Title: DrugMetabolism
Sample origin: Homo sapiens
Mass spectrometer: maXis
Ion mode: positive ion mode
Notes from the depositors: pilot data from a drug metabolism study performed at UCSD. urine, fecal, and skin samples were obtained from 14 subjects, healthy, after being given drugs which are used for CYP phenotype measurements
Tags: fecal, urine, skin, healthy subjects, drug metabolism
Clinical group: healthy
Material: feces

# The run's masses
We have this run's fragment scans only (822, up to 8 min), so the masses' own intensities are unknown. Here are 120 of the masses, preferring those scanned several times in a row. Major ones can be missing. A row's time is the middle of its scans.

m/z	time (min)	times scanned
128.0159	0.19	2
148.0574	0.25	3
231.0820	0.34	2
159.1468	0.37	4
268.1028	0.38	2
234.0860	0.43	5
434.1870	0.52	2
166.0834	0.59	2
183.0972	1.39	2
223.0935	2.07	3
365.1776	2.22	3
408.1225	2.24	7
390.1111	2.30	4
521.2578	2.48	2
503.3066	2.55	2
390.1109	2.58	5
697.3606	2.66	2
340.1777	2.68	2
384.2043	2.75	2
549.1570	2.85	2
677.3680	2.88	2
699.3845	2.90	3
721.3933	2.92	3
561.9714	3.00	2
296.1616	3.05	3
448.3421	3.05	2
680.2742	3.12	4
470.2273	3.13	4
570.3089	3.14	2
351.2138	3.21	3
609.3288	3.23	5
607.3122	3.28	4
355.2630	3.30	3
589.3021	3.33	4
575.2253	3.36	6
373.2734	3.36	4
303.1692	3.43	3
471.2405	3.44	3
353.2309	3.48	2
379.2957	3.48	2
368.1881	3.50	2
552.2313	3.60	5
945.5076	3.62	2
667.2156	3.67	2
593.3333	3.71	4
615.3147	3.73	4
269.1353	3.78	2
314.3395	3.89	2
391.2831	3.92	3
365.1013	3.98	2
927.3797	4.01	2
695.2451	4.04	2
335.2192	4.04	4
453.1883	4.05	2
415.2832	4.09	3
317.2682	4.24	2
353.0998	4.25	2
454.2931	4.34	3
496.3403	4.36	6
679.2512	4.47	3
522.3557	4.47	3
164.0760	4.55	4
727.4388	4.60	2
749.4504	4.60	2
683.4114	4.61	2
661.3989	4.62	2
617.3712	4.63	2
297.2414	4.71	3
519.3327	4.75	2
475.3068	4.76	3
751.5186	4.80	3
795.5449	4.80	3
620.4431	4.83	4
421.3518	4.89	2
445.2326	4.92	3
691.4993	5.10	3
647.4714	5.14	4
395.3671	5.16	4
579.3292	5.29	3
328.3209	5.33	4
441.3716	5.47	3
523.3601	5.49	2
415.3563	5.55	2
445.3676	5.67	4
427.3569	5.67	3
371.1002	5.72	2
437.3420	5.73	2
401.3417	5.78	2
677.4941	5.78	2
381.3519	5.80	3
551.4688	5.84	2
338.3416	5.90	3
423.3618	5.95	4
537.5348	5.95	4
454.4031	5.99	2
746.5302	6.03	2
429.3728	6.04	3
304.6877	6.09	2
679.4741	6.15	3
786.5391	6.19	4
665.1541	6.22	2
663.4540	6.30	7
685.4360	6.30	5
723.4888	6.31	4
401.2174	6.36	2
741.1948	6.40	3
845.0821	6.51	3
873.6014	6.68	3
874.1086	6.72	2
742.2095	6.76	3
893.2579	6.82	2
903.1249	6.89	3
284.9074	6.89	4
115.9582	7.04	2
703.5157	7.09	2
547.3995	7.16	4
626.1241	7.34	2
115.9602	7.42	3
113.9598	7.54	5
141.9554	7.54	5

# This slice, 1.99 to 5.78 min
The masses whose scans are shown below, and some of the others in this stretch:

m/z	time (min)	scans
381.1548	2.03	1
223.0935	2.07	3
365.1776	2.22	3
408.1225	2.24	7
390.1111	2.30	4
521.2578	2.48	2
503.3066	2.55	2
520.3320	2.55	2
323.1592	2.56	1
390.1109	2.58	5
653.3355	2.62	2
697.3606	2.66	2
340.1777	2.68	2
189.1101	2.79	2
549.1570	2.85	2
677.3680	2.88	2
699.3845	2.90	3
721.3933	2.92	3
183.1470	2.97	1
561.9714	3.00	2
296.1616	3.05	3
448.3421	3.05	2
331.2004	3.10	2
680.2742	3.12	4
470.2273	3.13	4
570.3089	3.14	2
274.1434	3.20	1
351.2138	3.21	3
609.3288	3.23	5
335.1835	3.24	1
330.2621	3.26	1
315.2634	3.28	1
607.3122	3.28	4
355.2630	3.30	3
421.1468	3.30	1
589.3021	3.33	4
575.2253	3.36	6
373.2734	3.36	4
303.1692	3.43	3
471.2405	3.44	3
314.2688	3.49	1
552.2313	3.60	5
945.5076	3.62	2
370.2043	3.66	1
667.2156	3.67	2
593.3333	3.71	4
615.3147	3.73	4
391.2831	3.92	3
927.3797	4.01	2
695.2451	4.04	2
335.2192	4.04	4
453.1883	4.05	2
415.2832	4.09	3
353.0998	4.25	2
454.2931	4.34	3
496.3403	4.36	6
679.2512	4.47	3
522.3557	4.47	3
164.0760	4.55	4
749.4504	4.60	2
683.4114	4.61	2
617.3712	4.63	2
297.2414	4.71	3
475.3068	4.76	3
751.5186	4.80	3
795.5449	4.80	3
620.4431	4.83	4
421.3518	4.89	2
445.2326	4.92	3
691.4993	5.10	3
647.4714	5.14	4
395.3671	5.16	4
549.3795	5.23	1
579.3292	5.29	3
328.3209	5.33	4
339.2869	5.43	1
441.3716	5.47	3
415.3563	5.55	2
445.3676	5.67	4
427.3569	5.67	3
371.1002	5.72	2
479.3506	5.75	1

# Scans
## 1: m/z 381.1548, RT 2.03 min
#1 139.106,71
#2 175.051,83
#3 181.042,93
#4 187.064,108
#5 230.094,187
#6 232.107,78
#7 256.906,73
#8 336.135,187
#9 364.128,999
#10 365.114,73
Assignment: Precursor loses NH3 to 364.128, CH3NO to 336.135. Tentative formulas, best first: C19H24F2N2O2P+ 0.44; C17H25N4O4S+ 0.12. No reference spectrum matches.

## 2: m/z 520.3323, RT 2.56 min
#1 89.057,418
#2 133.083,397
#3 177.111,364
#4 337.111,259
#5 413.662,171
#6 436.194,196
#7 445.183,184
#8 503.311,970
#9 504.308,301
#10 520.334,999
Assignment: Tentative composition C22H50NO12+. This scan alone may not settle the call. Some main peaks are unassigned, so the spectrum may be mixed.

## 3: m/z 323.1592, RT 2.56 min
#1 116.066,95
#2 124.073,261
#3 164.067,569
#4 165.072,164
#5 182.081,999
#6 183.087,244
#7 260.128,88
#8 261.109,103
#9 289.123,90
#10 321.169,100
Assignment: Tentative composition C16H23N2O5+. Confidence 0.51.
Assigned peaks: 124.073 C7H10NO+; 182.081 C9H12NO3+; 260.128 C15H18NO3+ (CH5NO2 lost); 261.109 C15H17O4+ (CH6N2O lost)

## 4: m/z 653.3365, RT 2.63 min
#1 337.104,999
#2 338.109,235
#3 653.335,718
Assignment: C28H54NaO15+; most likely C28H54O15 as [M+Na]+. No structure assigned. This ion alone may not settle the call. Confidence 0.84.

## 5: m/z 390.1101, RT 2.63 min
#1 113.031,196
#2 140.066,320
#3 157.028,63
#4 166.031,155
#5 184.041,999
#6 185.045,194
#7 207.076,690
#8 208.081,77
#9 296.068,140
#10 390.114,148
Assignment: [M+H]+ of C18H19N3O5S; probably cefprozil, CC=CC1=C(C(=O)O)N2C(=O)C(NC(=O)C(N)c3ccc(O)cc3)C2SC1 or a near isomer. Confidence 0.75. Class: Lactams.
Assigned peaks: 166.031 C8H8NOS+; 184.041 C8H10NO2S+; 207.076 C10H11N2O3+; 390.114 precursor

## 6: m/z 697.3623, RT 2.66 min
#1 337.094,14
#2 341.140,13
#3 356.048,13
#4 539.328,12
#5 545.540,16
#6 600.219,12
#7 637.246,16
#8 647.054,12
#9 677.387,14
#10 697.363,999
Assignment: Tentative composition C30H58NaO16+. This ion alone may not settle the call.

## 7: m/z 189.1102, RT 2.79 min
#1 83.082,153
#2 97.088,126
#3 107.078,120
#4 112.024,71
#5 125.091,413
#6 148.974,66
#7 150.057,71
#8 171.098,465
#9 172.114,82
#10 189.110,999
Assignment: Ion formula C9H17O4+; adduct and structure open. This scan alone may not settle the call.

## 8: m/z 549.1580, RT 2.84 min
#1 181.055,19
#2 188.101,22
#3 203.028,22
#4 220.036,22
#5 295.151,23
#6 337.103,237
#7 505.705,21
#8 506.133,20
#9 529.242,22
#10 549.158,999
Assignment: Tentative composition C24H30NaO13+. This ion alone may not settle the call. Confidence 0.74.
Assigned peaks: 337.103 C18H18NaO5+; 549.158 precursor

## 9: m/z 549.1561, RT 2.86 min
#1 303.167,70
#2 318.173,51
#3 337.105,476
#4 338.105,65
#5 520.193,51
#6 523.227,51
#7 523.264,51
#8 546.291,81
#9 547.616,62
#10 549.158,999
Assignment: Tentative composition C24H30NaO13+. This ion alone may not settle the call.

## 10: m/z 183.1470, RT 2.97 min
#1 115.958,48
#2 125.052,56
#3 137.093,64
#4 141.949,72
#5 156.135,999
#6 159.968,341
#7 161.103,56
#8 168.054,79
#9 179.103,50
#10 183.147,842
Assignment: Ion formula C10H19N2O+; adduct and structure open. This scan alone may not settle the call. Some main peaks are unassigned, so the spectrum may be mixed.

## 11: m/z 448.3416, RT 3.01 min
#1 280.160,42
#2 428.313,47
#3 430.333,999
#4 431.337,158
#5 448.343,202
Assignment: Tentative composition C27H46NO4+. Confidence 0.82. Class: Steroids and steroid derivatives.
Assigned peaks: 430.333 C27H44NO3+ (H2O lost); 448.343 precursor

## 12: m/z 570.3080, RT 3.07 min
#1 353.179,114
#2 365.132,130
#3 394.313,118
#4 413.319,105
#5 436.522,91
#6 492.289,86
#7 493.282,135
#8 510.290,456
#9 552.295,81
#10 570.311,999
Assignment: C29H48NO8S+; most likely C29H47NO8S as [M+H]+. No structure assigned. This scan alone may not settle the call. Confidence 0.80.
Assigned peaks: 353.179 C19H29O4S+; 510.290 C27H44NO6S+ (C2H4O2 lost); 552.295 C29H46NO7S+ (H2O lost); 570.311 precursor

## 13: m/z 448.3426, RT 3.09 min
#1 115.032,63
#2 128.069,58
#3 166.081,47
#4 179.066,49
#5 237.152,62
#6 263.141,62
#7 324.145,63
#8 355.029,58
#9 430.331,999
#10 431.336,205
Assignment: Tentative composition C27H46NO4+. Confidence 0.64.
Assigned peaks: 128.069 C6H10NO2+; 430.331 C27H44NO3+ (H2O lost)

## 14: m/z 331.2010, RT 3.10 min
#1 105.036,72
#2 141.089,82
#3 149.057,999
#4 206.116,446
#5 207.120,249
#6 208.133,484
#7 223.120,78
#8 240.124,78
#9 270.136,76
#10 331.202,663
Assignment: Tentative composition C19H27N2O3+. This spectrum alone may not be enough to confirm it.

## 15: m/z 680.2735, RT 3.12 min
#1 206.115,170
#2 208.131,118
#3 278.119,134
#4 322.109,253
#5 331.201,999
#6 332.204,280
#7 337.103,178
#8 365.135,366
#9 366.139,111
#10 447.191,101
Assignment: Tentative formulas, best first: C29H46NO17+ 0.08. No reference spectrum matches.

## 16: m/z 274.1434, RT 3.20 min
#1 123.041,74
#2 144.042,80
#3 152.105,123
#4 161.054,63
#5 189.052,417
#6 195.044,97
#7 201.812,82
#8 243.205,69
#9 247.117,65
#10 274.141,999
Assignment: Tentative composition C16H20NO3+. This scan alone may not settle the call.

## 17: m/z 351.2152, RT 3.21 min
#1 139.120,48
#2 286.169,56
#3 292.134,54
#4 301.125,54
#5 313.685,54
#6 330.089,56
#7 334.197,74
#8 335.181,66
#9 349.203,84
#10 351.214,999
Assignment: Tentative composition C18H32NaO5+. This scan alone may not settle the call.

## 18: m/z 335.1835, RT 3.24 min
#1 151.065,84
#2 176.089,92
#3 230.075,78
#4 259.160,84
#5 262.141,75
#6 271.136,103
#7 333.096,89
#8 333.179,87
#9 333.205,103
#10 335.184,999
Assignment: Tentative composition C17H28NaO5+. This ion alone may not settle the call.

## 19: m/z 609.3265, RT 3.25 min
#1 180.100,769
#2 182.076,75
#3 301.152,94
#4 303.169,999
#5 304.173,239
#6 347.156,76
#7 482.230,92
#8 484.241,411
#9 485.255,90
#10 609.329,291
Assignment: C33H45N4O7+; most likely C33H44N4O7 as [M+H]+. No structure assigned. Confidence 0.77. Class: Tetrapyrroles and derivatives. This scan alone may not settle the call.
Structure candidates for C33H44N4O7 [M+H]+, most likely first: CCC1=C(C)C(Cc2[nH]c(Cc3[nH]c(CC4NC(=O)C(C)=C4CCO)c(C)c3CCC(=O)O)c(CCC(=O)O)c2C)NC1=O: 0.22; CC=C1C(=O)NC(Cc2[nH]c(Cc3[nH]c(=CC4NC(=O)C(C)C4CC)c(=CO)c3CCC(=O)O)c(CCC(=O)O)c2C)C1C: 0.03; CCC1C(=O)NC(Cc2[nH]c(Cc3[nH]c(C=C4NC(=O)C(C)C4CC)c(C)c3CCC(=O)O)c(CCC(=O)O)c2C)C1=CO: 0.03; not listed: 0.72
Assigned peaks: 182.076 C4H12N3O5+; 303.169 C17H23N2O3+; 609.329 precursor

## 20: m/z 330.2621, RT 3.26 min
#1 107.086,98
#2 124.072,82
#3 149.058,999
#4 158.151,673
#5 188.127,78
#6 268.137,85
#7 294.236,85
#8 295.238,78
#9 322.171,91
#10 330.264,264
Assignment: Tentative composition C18H36NO4+. This scan alone may not settle the call. Confidence 0.88.
Assigned peaks: 107.086 C8H11+; 149.058 C9H9O2+; 188.127 C9H18NO3+; 330.264 precursor

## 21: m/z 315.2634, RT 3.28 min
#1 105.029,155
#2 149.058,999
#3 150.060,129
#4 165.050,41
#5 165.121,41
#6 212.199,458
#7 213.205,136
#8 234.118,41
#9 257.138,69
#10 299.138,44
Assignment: Ion formula C17H35N2O3+; adduct and structure open. This scan alone may not settle the call. Confidence 0.97.
Structure candidates for C17H34N2O3 [M+H]+, most likely first: 2-[3-(decanoylamino)propyl-dimethylazaniumyl]acetate, CCCCCCCCCC(=O)NCCC[N+](C)(C)CC(=O)[O-]: 0.48; not listed: 0.52
Assigned peaks: 105.029 C2H5N2O3+; 149.058 C9H9O2+; 165.121 C6H17N2O3+; 212.199 C13H26NO+

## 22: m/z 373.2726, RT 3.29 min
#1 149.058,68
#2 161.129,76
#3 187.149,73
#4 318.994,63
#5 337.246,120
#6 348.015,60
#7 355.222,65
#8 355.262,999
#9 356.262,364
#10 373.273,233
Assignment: C24H37O3+; most likely C24H36O3 as [M+H]+. No structure assigned. Confidence 0.82. Class: Steroids and steroid derivatives.
Assigned peaks: 149.058 C9H9O2+; 187.149 C14H19+; 355.262 C24H35O2+ (H2O lost); 373.273 precursor

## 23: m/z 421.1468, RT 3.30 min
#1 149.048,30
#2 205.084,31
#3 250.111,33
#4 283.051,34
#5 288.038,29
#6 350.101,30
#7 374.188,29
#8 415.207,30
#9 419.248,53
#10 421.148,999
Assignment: Ion formula C19H26NaO9+; adduct and structure open. This ion alone may not settle the call.

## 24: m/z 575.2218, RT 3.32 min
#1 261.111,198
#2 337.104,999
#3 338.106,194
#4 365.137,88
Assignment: Tentative composition C31H36NaO9+. Confidence 0.60.

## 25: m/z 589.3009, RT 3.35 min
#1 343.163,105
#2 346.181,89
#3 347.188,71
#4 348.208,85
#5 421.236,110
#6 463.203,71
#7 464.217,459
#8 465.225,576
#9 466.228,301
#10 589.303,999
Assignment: Tentative composition C33H41N4O6+. Confidence 0.59. Class: Tetrapyrroles and derivatives.
Structure candidates for C33H40N4O6 [M+H]+, most likely first: C=CC1=C(C)C(CC2=NC(=Cc3[nH]c(CC4NC(=O)C(C)=C4CC)c(C)c3CCC(=O)O)C(CCC(=O)O)=C2C)NC1=O: 0.38; not listed: 0.62
Assigned peaks: 343.163 C19H23N2O4+; 346.181 C23H24NO2+; 463.203 C30H27N2O3+; 465.225 C28H33O6+; 466.228 C26H32N3O5+; 589.303 precursor

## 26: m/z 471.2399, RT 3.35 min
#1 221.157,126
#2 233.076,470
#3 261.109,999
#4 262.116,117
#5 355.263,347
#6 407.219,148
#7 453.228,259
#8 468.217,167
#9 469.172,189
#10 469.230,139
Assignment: C24H39O7S+; most likely C24H38O7S as [M+H]+. No structure assigned. Confidence 0.76. Class: Steroids and steroid derivatives. This scan alone may not settle the call.
Structure candidates for C24H38O7S [M+H]+, most likely first: CC(CCC(=O)O)C1CCC2C3CCC4CC(OS(=O)(=O)O)CCC4(C)C3CC(=O)C12C (in silico): 0.11; CC(CCC(=O)OS(=O)(=O)O)C1CCC2C3CCC4CC(O)CCC4(C)C3CC(=O)C12C (in silico): 0.03; not listed: 0.86
Assigned peaks: 221.157 C11H25O2S+; 261.109 C15H17O4+; 355.263 C21H39O2S+; 407.219 C23H35O4S+ (CH2O2 + H2O lost); 453.228 C24H37O6S+ (H2O lost)

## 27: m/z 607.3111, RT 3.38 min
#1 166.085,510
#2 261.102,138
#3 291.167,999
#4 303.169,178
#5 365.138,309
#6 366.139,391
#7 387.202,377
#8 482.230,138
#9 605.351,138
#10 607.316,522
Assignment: Tentative composition C33H43N4O7+. This scan alone may not settle the call. Confidence 0.74.
Assigned peaks: 166.085 C9H12NO2+; 261.102 C17H13N2O+; 303.169 C17H23N2O3+; 365.138 C22H21O5+; 607.316 precursor

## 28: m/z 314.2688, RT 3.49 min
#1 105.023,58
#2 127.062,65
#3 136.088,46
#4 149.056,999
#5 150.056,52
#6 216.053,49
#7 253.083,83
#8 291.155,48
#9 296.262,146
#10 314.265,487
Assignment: Ion formula C18H36NO3+; adduct and structure open. This scan alone may not settle the call. Some main peaks are unassigned, so the spectrum may be mixed.

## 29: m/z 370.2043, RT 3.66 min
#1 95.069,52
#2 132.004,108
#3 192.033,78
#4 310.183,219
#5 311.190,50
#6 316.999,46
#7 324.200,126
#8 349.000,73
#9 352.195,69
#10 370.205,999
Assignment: Precursor loses H2O to 352.195, CH2O2 to 324.200, C2H4O2 to 310.183. Tentative formulas, best first: C19H32NO4S+ 0.50. The first would be C19H31NO4S as [M+H]+. Under C19H32NO4S+: assigned product ions: 352.195 C19H30NO3S+, 324.200 C18H30NO2S+, 310.183 C17H28NO2S+, 192.033 C6H10NO4S+. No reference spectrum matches.

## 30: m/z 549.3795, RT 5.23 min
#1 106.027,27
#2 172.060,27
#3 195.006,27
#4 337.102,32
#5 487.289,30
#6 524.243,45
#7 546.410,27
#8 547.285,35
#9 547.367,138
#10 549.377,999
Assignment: Tentative composition C32H53O7+. This scan alone may not settle the call.

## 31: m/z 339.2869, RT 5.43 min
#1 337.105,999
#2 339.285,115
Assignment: Tentative composition C21H39O3+. Possibly formed in the source. Some main peaks are unassigned, so the spectrum may be mixed.

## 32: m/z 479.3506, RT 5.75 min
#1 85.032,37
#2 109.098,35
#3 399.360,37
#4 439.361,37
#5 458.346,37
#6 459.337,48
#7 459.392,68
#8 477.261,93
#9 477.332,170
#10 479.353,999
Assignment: Ion formula C30H48NaO3+; adduct and structure open. This ion alone may not settle the call.

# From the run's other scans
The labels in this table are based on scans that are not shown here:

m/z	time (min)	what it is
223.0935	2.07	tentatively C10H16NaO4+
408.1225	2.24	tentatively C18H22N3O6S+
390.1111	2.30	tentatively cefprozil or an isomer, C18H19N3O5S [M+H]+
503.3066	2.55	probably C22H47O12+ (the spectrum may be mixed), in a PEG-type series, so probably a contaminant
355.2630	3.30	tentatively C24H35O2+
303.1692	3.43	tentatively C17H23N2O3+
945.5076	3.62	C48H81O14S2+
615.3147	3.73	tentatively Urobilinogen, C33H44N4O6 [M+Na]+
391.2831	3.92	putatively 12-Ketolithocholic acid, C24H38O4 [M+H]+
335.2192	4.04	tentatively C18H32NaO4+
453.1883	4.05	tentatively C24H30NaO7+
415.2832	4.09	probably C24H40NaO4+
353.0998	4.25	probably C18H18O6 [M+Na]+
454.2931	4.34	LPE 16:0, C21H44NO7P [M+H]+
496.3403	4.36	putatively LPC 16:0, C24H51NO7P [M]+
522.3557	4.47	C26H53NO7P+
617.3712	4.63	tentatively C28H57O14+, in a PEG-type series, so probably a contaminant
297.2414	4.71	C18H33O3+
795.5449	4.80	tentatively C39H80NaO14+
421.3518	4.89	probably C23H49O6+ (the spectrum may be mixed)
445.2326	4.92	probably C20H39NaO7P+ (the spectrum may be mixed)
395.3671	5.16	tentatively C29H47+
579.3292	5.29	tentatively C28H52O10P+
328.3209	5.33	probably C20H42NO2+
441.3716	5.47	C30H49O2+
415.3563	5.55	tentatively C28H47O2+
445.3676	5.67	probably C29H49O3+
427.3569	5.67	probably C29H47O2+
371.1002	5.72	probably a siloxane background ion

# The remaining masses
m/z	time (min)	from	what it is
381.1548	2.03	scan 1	unknown
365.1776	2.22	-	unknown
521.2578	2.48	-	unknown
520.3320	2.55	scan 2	tentatively C22H50NO12+ (the spectrum may be mixed)
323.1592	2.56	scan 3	tentatively C16H23N2O5+
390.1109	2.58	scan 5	likely cefprozil or an isomer, C18H19N3O5S [M+H]+
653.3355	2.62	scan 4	probably C28H54O15 [M+Na]+
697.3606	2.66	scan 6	tentatively C30H58NaO16+
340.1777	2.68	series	likely a PEG-type polymer or detergent, one of a series with steps of C2H4O
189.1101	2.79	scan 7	probably C9H17O4+
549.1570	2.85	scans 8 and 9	tentatively C24H30NaO13+
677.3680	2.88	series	likely a PEG-type polymer or detergent, one of a series with steps of C2H4O
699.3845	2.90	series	likely a PEG-type polymer or detergent, one of a series with steps of C2H4O
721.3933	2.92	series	likely a PEG-type polymer or detergent, one of a series with steps of C2H4O
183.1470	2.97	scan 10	probably C10H19N2O+ (the spectrum may be mixed)
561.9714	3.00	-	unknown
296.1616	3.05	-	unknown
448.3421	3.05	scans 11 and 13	tentatively C27H46NO4+
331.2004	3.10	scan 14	tentatively C19H27N2O3+
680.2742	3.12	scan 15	unknown
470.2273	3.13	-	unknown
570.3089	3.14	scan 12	probably C29H47NO8S [M+H]+
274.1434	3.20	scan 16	tentatively C16H20NO3+
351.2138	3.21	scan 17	tentatively C18H32NaO5+
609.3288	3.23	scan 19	probably C33H44N4O7 [M+H]+
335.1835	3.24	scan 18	tentatively C17H28NaO5+
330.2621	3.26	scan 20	tentatively C18H36NO4+
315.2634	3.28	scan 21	probably C17H35N2O3+
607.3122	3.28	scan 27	tentatively C33H43N4O7+
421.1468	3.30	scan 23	probably C19H26NaO9+
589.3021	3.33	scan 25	tentatively C33H41N4O6+
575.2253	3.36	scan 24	tentatively C31H36NaO9+
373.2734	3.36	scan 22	probably C24H36O3 [M+H]+
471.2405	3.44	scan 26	probably C24H38O7S [M+H]+
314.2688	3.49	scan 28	probably C18H36NO3+ (the spectrum may be mixed)
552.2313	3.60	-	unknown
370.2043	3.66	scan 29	unknown
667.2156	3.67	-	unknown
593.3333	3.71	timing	probably [M+H]+ of the molecule that gives 615.3147 (tentatively Urobilinogen)
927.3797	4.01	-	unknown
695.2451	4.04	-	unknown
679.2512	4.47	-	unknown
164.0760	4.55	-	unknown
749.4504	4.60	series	likely a PEG-type polymer or detergent, one of a series with steps of C2H4O
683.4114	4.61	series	likely a PEG-type polymer or detergent, one of a series with steps of C2H4O
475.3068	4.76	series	likely a PEG-type polymer or detergent, one of a series with steps of C2H4O
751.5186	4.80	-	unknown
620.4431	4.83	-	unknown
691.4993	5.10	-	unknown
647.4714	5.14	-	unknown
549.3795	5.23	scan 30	tentatively C32H53O7+
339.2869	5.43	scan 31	tentatively C21H39O3+ (the spectrum may be mixed)
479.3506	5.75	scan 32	probably C30H48NaO3+

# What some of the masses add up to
- At 3.73 min, 2 masses probably come from one molecule, tentatively Urobilinogen (C33H44N4O6): 615.3147 [M+Na]+ and 593.3333 [M+H]+.